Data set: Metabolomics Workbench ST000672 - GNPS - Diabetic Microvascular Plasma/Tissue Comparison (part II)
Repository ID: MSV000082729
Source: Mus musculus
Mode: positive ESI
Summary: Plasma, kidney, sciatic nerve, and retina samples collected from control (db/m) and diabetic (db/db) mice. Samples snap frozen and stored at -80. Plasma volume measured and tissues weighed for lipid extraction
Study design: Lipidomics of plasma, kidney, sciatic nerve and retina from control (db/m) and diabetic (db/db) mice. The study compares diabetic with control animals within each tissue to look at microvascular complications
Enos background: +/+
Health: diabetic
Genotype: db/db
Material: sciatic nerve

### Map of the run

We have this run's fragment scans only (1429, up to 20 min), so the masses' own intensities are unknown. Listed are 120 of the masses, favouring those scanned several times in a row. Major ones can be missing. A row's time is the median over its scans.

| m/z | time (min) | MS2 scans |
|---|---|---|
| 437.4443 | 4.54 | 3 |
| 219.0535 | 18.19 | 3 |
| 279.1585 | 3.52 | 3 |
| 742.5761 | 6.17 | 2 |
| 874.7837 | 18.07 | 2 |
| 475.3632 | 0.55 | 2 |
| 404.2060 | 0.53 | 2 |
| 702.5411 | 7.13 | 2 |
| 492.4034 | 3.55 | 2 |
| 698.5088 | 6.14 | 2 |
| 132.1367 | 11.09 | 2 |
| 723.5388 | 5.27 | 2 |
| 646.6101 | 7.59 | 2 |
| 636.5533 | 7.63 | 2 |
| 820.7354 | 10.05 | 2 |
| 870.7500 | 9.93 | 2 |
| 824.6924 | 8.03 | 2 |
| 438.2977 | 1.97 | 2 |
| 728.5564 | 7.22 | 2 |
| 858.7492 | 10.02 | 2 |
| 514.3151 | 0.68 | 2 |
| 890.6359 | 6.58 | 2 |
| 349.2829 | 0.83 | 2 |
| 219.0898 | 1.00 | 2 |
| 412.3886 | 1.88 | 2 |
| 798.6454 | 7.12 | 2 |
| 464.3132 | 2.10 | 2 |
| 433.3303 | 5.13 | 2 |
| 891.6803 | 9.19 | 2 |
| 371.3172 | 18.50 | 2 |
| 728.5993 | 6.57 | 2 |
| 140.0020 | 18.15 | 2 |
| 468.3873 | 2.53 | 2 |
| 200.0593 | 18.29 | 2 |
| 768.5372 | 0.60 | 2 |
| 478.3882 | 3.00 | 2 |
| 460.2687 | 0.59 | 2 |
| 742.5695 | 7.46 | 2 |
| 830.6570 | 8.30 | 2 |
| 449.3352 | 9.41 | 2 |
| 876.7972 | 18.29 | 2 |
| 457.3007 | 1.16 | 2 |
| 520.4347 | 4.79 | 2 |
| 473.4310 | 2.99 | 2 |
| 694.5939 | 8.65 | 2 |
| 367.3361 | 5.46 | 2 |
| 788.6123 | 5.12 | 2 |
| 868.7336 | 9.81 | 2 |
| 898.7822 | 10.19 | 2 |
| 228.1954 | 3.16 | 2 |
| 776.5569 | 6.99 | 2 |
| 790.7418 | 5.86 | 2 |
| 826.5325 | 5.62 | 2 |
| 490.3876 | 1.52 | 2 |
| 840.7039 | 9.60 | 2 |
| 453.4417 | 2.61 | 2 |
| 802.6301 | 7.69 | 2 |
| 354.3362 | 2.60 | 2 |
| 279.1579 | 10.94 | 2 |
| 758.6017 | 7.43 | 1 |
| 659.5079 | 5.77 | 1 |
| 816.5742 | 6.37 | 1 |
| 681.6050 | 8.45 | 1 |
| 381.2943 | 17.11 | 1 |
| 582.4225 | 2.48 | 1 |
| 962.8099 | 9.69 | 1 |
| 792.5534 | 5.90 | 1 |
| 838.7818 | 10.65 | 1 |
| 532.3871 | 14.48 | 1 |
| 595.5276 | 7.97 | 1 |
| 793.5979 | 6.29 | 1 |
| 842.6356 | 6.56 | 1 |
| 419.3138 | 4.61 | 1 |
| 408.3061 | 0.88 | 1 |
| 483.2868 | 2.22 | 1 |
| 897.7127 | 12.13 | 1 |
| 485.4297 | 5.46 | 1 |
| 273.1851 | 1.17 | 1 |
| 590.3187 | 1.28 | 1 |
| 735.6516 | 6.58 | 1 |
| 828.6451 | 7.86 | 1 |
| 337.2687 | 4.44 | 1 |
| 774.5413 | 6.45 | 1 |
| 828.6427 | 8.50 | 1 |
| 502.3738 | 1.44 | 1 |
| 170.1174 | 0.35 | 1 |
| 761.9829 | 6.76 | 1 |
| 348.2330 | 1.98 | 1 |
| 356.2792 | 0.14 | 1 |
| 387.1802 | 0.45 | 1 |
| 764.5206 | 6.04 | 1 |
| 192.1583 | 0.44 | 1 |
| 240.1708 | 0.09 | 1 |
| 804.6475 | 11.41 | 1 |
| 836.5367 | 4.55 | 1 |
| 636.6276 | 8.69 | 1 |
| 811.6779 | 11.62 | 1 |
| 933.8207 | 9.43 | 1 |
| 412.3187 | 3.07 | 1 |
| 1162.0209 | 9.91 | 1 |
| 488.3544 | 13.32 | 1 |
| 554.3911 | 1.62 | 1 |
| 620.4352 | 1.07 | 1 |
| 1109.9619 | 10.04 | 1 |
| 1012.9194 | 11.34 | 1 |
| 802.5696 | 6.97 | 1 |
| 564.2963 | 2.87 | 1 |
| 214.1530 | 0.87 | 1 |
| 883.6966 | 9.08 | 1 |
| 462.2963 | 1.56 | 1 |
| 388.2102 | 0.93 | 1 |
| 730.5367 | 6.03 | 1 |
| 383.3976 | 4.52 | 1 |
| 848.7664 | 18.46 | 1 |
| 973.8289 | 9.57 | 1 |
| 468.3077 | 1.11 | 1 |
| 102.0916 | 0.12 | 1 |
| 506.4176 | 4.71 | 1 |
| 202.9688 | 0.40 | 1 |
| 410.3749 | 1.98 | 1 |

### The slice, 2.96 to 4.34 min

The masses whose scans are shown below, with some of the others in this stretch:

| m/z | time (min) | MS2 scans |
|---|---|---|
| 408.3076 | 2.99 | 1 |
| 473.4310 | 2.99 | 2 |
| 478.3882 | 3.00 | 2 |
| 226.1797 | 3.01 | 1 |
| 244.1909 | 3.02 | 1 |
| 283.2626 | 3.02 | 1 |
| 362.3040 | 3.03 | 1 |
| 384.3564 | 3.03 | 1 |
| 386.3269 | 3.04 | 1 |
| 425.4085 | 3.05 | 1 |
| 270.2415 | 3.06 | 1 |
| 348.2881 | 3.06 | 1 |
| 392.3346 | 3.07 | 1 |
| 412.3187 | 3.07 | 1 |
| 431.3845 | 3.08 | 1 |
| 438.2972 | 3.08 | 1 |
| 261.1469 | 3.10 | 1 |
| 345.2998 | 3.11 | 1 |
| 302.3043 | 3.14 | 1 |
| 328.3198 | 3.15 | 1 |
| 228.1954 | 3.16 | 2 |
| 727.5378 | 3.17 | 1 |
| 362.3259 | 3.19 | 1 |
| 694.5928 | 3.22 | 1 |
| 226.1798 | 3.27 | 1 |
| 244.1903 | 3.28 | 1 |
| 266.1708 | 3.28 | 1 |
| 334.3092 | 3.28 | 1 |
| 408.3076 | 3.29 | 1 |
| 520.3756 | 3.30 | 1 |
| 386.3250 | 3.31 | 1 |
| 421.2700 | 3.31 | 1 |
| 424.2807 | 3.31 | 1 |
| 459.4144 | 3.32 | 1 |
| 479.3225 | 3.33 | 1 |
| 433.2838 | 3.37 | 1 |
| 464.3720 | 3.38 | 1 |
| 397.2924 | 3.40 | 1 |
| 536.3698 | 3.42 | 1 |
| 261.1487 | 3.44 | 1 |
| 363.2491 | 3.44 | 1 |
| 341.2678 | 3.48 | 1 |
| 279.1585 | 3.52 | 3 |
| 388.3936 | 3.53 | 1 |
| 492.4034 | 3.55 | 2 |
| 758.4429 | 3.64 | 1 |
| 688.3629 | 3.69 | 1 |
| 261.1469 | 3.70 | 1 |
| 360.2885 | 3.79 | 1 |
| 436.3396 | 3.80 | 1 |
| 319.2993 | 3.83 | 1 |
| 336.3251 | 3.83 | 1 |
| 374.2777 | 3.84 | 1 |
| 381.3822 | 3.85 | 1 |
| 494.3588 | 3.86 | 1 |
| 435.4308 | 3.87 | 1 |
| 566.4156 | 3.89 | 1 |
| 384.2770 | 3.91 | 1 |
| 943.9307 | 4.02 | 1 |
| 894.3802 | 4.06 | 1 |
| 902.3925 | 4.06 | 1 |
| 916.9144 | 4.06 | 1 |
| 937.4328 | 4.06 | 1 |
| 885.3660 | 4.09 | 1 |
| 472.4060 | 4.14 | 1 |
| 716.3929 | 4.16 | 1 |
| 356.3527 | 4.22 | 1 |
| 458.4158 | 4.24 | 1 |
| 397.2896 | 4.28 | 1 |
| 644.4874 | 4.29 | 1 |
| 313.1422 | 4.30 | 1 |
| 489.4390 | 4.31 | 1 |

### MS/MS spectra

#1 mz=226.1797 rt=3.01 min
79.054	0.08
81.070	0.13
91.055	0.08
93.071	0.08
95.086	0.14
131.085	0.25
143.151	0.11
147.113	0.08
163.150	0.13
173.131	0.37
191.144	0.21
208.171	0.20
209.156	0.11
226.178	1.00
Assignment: Ion formula C13H24NO2+; adduct and structure open. A better scan would help confirm this.

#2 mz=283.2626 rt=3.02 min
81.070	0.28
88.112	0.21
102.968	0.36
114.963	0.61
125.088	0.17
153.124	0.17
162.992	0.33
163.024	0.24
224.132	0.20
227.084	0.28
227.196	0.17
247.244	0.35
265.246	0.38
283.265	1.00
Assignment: Best ion formula, uncertain: C18H35O2+.

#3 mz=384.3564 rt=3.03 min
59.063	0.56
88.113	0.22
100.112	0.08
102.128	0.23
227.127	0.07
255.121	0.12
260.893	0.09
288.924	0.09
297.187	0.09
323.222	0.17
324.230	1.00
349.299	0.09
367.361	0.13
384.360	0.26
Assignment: Fragments with one fitting formula: 102.128 C6H16N+, 100.112 C6H14N+, 88.113 C5H14N+. No formula scored well. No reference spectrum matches.

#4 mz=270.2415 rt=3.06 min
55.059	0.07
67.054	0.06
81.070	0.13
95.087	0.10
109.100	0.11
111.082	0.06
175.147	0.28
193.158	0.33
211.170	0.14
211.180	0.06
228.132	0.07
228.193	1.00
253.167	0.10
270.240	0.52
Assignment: Precursor loses C3H9N to 211.170. Fragments with one fitting formula: 81.070 C6H9+, 67.054 C5H7+. No formula scored well. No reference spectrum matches.

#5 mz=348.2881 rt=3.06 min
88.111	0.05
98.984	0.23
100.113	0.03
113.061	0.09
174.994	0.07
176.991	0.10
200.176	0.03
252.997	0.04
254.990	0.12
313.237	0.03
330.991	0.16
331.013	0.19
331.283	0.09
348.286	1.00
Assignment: Best ion formula, uncertain: C20H39NNaO2+. This ion alone may not settle the call.

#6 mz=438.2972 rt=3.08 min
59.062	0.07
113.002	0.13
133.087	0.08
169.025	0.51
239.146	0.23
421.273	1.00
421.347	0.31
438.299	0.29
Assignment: Precursor loses NH3 to 421.273. Fragments with one fitting formula: 133.087 C6H13O3+. No formula scored well. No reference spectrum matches.

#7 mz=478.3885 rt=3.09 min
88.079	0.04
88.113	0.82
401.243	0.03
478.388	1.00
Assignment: Ion formula C29H52NO4+; adduct and structure open. A better scan would help confirm this.

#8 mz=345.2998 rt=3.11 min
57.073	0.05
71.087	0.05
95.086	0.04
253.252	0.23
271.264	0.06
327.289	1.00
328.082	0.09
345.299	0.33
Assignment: Tentatively the lipid MG 17:0 (C20H40O4, [M+H]+). Estimated probability 0.62.
Peak assignments: m/z 95.086 C7H11+ | m/z 253.252 C17H33O+ (loss of C3H8O3) | m/z 271.264 C17H35O2+ (loss of C3H6O2) | m/z 327.289 C20H39O3+ (loss of H2O) | m/z 345.299 precursor

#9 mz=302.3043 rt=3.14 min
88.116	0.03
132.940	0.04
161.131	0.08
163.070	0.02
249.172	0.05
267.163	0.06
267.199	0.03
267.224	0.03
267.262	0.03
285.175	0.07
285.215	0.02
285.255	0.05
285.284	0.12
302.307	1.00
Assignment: Best ion formula, uncertain: C18H40NO2+.

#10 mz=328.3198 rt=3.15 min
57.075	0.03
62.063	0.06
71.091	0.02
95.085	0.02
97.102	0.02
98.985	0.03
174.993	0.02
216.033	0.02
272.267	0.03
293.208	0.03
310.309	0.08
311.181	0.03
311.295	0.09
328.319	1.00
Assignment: [M+H]+ of C20H41NO2; a weak lead is NAE 18:0, CCCCCCCCCCCCCCCCCC(=O)NCCO or something close to it.

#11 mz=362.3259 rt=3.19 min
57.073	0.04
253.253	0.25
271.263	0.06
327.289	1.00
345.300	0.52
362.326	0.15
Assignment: Appears at about the same time as scan 8, and together they fit one molecule, C20H40O4, as [M+H]+ there and [M+NH4]+ here. Likely the lipid MG 17:0 (C20H40O4, [M+NH4]+). Estimated probability 0.83.
Peak assignments: m/z 253.253 C17H33O+ | m/z 271.263 C17H35O2+ (loss of C3H9NO2) | m/z 327.289 C20H39O3+ (loss of H2O + NH3) | m/z 345.300 C20H41O4+ (loss of NH3) | m/z 362.326 precursor

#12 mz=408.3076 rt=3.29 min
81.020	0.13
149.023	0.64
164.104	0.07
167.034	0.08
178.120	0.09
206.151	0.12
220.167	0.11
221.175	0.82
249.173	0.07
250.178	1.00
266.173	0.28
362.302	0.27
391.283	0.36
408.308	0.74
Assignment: Ion C24H42NO4+, likely [M+NH4]+ of C24H38O4; structure open. Estimated probability 0.80. Class: Benzene and substituted derivatives. A better scan would help confirm this.
Peak assignments: m/z 149.023 C8H5O3+ | m/z 167.034 C8H7O4+ | m/z 221.175 C11H25O4+ | m/z 391.283 C24H39O4+ (loss of NH3) | m/z 408.308 precursor

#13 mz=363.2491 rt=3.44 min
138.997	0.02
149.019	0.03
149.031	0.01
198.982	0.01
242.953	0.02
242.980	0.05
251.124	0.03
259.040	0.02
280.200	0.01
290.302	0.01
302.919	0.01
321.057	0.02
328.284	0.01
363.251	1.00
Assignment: Ion formula C20H36NaO4+; adduct and structure open. This ion alone may not settle the call.

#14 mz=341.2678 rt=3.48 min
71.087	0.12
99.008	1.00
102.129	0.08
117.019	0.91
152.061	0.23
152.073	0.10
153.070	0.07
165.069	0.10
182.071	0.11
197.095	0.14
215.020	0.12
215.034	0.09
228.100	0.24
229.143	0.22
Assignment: Ion C20H37O4+, likely [M+H]+ of C20H36O4; structure open. Estimated probability 0.77. Class: Fatty Acyls. A better scan would help confirm this.
Peak assignments: m/z 99.008 C4H3O3+ | m/z 117.019 C4H5O4+ | m/z 229.143 C12H21O4+
Candidates for C20H36O4 [M+H]+, with the chance of each: 11% Bis(2-ethylhexyl), CCCCC(CC)COC(=O)C=CC(=O)OCC(CC)CCCC | 3% 2-Butenedioic acid (2Z)-, dioctyl ester, CCCCCCCCOC(=O)C=CC(=O)OCCCCCCCC | 3% 4-hexadecoxy-4-oxobut-2-enoic acid, CCCCCCCCCCCCCCCCOC(=O)C=CC(=O)O | 3% 1-O-pentyl 4-O-undecyl (Z)-but-2-enedioate, CCCCCCCCCCCOC(=O)C=CC(=O)OCCCCC | 80% none of these

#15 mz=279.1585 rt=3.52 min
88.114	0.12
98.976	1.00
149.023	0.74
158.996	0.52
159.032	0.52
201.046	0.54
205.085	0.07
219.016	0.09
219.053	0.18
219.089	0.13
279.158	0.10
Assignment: Reads as calcium adduct ion (CaC10H27N2O4+). Estimated probability 0.73.

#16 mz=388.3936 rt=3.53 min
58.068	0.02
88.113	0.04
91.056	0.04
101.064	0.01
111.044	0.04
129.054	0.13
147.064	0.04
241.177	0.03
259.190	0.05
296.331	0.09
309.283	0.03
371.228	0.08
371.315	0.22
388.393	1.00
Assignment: Ion formula C27H50N+; adduct and structure open.

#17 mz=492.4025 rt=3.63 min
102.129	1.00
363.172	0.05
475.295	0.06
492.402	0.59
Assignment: Best ion formula, uncertain: C30H54NO4+. A better scan would help confirm this. Estimated probability 0.77.

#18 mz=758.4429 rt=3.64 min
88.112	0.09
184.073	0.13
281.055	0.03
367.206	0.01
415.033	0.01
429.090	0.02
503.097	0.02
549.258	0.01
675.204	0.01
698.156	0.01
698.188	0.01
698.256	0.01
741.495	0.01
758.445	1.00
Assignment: Fragments with one fitting formula: 88.112 C5H14N+. Ranked ion formulas (unconfirmed): C42H64NO11+ 0.10. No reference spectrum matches.

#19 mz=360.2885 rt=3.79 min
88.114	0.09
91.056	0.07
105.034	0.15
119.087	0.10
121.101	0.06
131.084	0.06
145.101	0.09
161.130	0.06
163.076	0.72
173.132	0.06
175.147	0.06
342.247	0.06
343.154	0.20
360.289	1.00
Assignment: Best ion formula, uncertain: C23H38NO2+. A better scan would help confirm this. Estimated probability 0.75.
Peak assignments: m/z 105.034 C7H5O+ | m/z 119.087 C9H11+ | m/z 121.101 C9H13+ | m/z 145.101 C11H13+ | m/z 163.076 C10H11O2+ | m/z 173.132 C13H17+ | m/z 175.147 C13H19+ | m/z 360.289 precursor

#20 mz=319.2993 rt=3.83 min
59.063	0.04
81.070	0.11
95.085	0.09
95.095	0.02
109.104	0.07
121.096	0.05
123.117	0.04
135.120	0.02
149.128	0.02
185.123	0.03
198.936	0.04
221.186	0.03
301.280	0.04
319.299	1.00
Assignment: Best ion formula, uncertain: C22H39O+. This ion alone may not settle the call.

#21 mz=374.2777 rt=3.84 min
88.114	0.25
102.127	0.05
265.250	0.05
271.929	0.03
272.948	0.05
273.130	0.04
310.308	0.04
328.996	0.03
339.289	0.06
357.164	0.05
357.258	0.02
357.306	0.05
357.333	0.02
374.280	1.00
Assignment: Best ion formula, uncertain: C22H36N3O2+. A better scan would help confirm this.

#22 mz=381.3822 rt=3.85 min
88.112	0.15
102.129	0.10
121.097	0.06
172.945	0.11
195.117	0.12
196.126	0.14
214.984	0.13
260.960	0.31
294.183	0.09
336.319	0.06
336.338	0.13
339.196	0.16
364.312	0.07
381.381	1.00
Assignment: Fragments with one fitting formula: 102.129 C6H16N+, 88.112 C5H14N+. No formula scored well. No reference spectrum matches.

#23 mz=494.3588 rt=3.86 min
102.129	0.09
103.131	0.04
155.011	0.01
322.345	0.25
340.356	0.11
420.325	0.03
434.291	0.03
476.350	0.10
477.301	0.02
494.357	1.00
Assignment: Likely the lipid LPE O-20:1 (C25H52NO6P, [M+H]+). Estimated probability 0.88.
Peak assignments: m/z 102.129 C6H16N+ | m/z 155.011 C3H8O5P+ | m/z 322.345 C22H44N+ | m/z 340.356 C22H46NO+ | m/z 420.325 C22H47NO4P+ (loss of C3H6O2) | m/z 476.350 C25H51NO5P+ (loss of H2O) | m/z 494.357 precursor

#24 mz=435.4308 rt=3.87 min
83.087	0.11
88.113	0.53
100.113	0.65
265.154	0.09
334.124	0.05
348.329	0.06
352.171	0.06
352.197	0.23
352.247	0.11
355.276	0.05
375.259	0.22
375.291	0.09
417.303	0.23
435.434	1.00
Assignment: Fragments with one fitting formula: 100.113 C6H14N+, 88.113 C5H14N+, 83.087 C6H11+. No formula scored well. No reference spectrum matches.

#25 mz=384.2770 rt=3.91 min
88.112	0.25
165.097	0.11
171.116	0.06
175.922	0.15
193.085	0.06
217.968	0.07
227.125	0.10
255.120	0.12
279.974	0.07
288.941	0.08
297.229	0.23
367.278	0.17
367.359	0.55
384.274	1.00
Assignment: Fragments with one fitting formula: 88.112 C5H14N+. No formula scored well. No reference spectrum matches.

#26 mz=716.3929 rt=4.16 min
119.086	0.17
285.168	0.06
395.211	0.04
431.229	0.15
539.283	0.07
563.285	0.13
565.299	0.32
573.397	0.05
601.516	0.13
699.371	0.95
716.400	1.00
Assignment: Precursor loses NH3 to 699.371. Fragments with one fitting formula: 119.086 C9H11+. No formula scored well. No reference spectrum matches.

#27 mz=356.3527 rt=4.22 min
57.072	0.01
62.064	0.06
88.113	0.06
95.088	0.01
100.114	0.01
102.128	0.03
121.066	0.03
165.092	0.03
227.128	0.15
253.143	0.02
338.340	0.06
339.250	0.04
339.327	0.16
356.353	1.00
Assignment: Best ion formula, uncertain: C22H46NO2+.

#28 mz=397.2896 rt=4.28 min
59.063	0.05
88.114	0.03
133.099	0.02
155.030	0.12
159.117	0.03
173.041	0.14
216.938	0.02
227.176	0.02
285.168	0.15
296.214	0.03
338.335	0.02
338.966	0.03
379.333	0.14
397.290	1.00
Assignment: Fragments with one fitting formula: 159.117 C12H15+. No formula scored well. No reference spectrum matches.

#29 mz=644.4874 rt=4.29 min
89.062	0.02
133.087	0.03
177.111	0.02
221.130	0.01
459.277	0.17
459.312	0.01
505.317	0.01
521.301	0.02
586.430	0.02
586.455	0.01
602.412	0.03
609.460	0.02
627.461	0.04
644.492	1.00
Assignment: Best ion formula, uncertain: C32H70NO11+. A better scan would help confirm this. Estimated probability 0.65.
Peak assignments: m/z 133.087 C6H13O3+ | m/z 177.111 C8H17O4+ | m/z 459.277 C20H43O11+ | m/z 609.460 C32H65O10+ (loss of H2O + NH3) | m/z 644.492 precursor
Candidates for C32H66O11 [M+NH4]+, with the chance of each: 21% CCCCCCCCCCCCOCCOCCOCCOCCOCCOCCOCCOCCOCCOCCO | 79% none of these

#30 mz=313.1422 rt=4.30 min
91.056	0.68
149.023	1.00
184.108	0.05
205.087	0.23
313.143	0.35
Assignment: [M+H]+ of C19H20O4; probably Benzyl butyl phthalate, CCCCOC(=O)c1ccccc1C(=O)OCc1ccccc1 or a near isomer. Estimated probability 0.85. Class: Benzene and substituted derivatives. A better scan would help confirm this.
Peak assignments: m/z 149.023 C8H5O3+ | m/z 205.087 C12H13O3+ | m/z 313.143 precursor

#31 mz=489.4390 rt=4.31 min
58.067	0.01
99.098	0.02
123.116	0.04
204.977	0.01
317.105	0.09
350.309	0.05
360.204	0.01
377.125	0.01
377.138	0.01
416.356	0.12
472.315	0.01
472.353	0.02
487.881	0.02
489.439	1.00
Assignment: Best ion formula, uncertain: C31H57N2O2+. A better scan would help confirm this.

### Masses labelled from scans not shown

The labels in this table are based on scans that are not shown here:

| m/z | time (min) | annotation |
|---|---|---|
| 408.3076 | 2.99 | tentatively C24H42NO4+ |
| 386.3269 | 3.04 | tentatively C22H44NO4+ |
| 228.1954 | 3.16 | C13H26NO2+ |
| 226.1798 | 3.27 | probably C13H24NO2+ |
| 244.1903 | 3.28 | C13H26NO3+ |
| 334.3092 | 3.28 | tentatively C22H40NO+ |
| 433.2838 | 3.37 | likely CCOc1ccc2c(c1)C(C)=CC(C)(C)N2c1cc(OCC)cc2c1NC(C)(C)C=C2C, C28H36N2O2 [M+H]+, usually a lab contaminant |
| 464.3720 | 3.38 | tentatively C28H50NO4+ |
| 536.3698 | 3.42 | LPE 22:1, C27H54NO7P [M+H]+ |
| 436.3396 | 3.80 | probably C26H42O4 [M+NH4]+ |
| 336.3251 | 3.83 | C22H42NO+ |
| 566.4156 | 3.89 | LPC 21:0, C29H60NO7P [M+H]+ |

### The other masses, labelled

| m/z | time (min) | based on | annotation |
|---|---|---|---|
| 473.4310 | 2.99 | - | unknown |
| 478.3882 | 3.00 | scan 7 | probably C29H52NO4+ |
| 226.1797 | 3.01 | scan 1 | probably C13H24NO2+ |
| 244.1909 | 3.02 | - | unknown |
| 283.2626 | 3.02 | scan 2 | tentatively C18H35O2+ |
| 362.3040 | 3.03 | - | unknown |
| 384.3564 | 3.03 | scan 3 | unknown |
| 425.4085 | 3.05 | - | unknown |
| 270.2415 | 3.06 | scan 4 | unknown |
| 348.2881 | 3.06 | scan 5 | tentatively C20H39NNaO2+ |
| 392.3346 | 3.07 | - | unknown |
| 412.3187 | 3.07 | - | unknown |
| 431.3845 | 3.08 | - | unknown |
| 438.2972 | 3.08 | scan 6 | unknown |
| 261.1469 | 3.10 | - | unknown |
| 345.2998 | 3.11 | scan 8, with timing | probably [M+H]+ of the molecule that gives 362.3259 (likely MG 17:0) |
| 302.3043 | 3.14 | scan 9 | tentatively C18H40NO2+ |
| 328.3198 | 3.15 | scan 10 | tentatively NAE 18:0 or an isomer, C20H41NO2 [M+H]+ |
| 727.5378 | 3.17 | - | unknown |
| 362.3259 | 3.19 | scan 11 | likely MG 17:0, C20H40O4 [M+NH4]+ |
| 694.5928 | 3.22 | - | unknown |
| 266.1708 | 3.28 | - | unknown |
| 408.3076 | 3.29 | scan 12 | probably C24H38O4 [M+NH4]+ |
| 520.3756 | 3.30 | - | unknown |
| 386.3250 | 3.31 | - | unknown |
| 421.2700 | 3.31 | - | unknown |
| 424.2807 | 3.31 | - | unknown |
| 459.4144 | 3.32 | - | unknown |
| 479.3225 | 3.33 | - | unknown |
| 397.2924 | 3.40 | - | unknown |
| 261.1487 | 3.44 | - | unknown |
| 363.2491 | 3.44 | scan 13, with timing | probably [M+Na]+ of the molecule that gives 341.2678 (C20H36O4) |
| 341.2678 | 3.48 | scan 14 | probably C20H36O4 [M+H]+ |
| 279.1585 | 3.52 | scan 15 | probably a calcium adduct ion |
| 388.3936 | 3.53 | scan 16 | probably C27H50N+ |
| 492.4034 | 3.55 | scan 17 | tentatively C30H54NO4+ |
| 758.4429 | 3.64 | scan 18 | unknown |
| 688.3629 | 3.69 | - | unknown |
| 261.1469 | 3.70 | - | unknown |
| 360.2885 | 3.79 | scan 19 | tentatively C23H38NO2+ |
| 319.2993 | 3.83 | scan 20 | tentatively C22H39O+ |
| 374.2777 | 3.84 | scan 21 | tentatively C22H36N3O2+ |
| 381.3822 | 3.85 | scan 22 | unknown |
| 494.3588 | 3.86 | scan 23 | likely LPE O-20:1, C25H52NO6P [M+H]+ |
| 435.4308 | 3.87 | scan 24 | unknown |
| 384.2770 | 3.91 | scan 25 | unknown |
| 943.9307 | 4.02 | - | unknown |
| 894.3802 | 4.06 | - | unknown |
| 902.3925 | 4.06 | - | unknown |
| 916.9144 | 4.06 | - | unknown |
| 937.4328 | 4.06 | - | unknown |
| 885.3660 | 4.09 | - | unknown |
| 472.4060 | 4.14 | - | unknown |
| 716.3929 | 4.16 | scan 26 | unknown |
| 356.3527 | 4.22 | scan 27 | tentatively C22H46NO2+ |
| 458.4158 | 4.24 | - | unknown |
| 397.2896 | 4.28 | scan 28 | unknown |
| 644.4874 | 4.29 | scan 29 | tentatively C32H70NO11+ |
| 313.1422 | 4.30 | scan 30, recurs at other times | likely Benzyl butyl phthalate or an isomer, C19H20O4 [M+H]+, usually a lab contaminant (perhaps background, or a peak's tail) |
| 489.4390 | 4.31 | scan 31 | tentatively C31H57N2O2+ |

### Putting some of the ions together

- At 3.19 min, 2 masses probably come from one molecule, likely MG 17:0 (C20H40O4): 362.3259 [M+NH4]+ and 345.2998 [M+H]+.
- At 3.48 min, 2 masses probably come from one molecule, C20H36O4: 341.2678 [M+H]+ and 363.2491 [M+Na]+.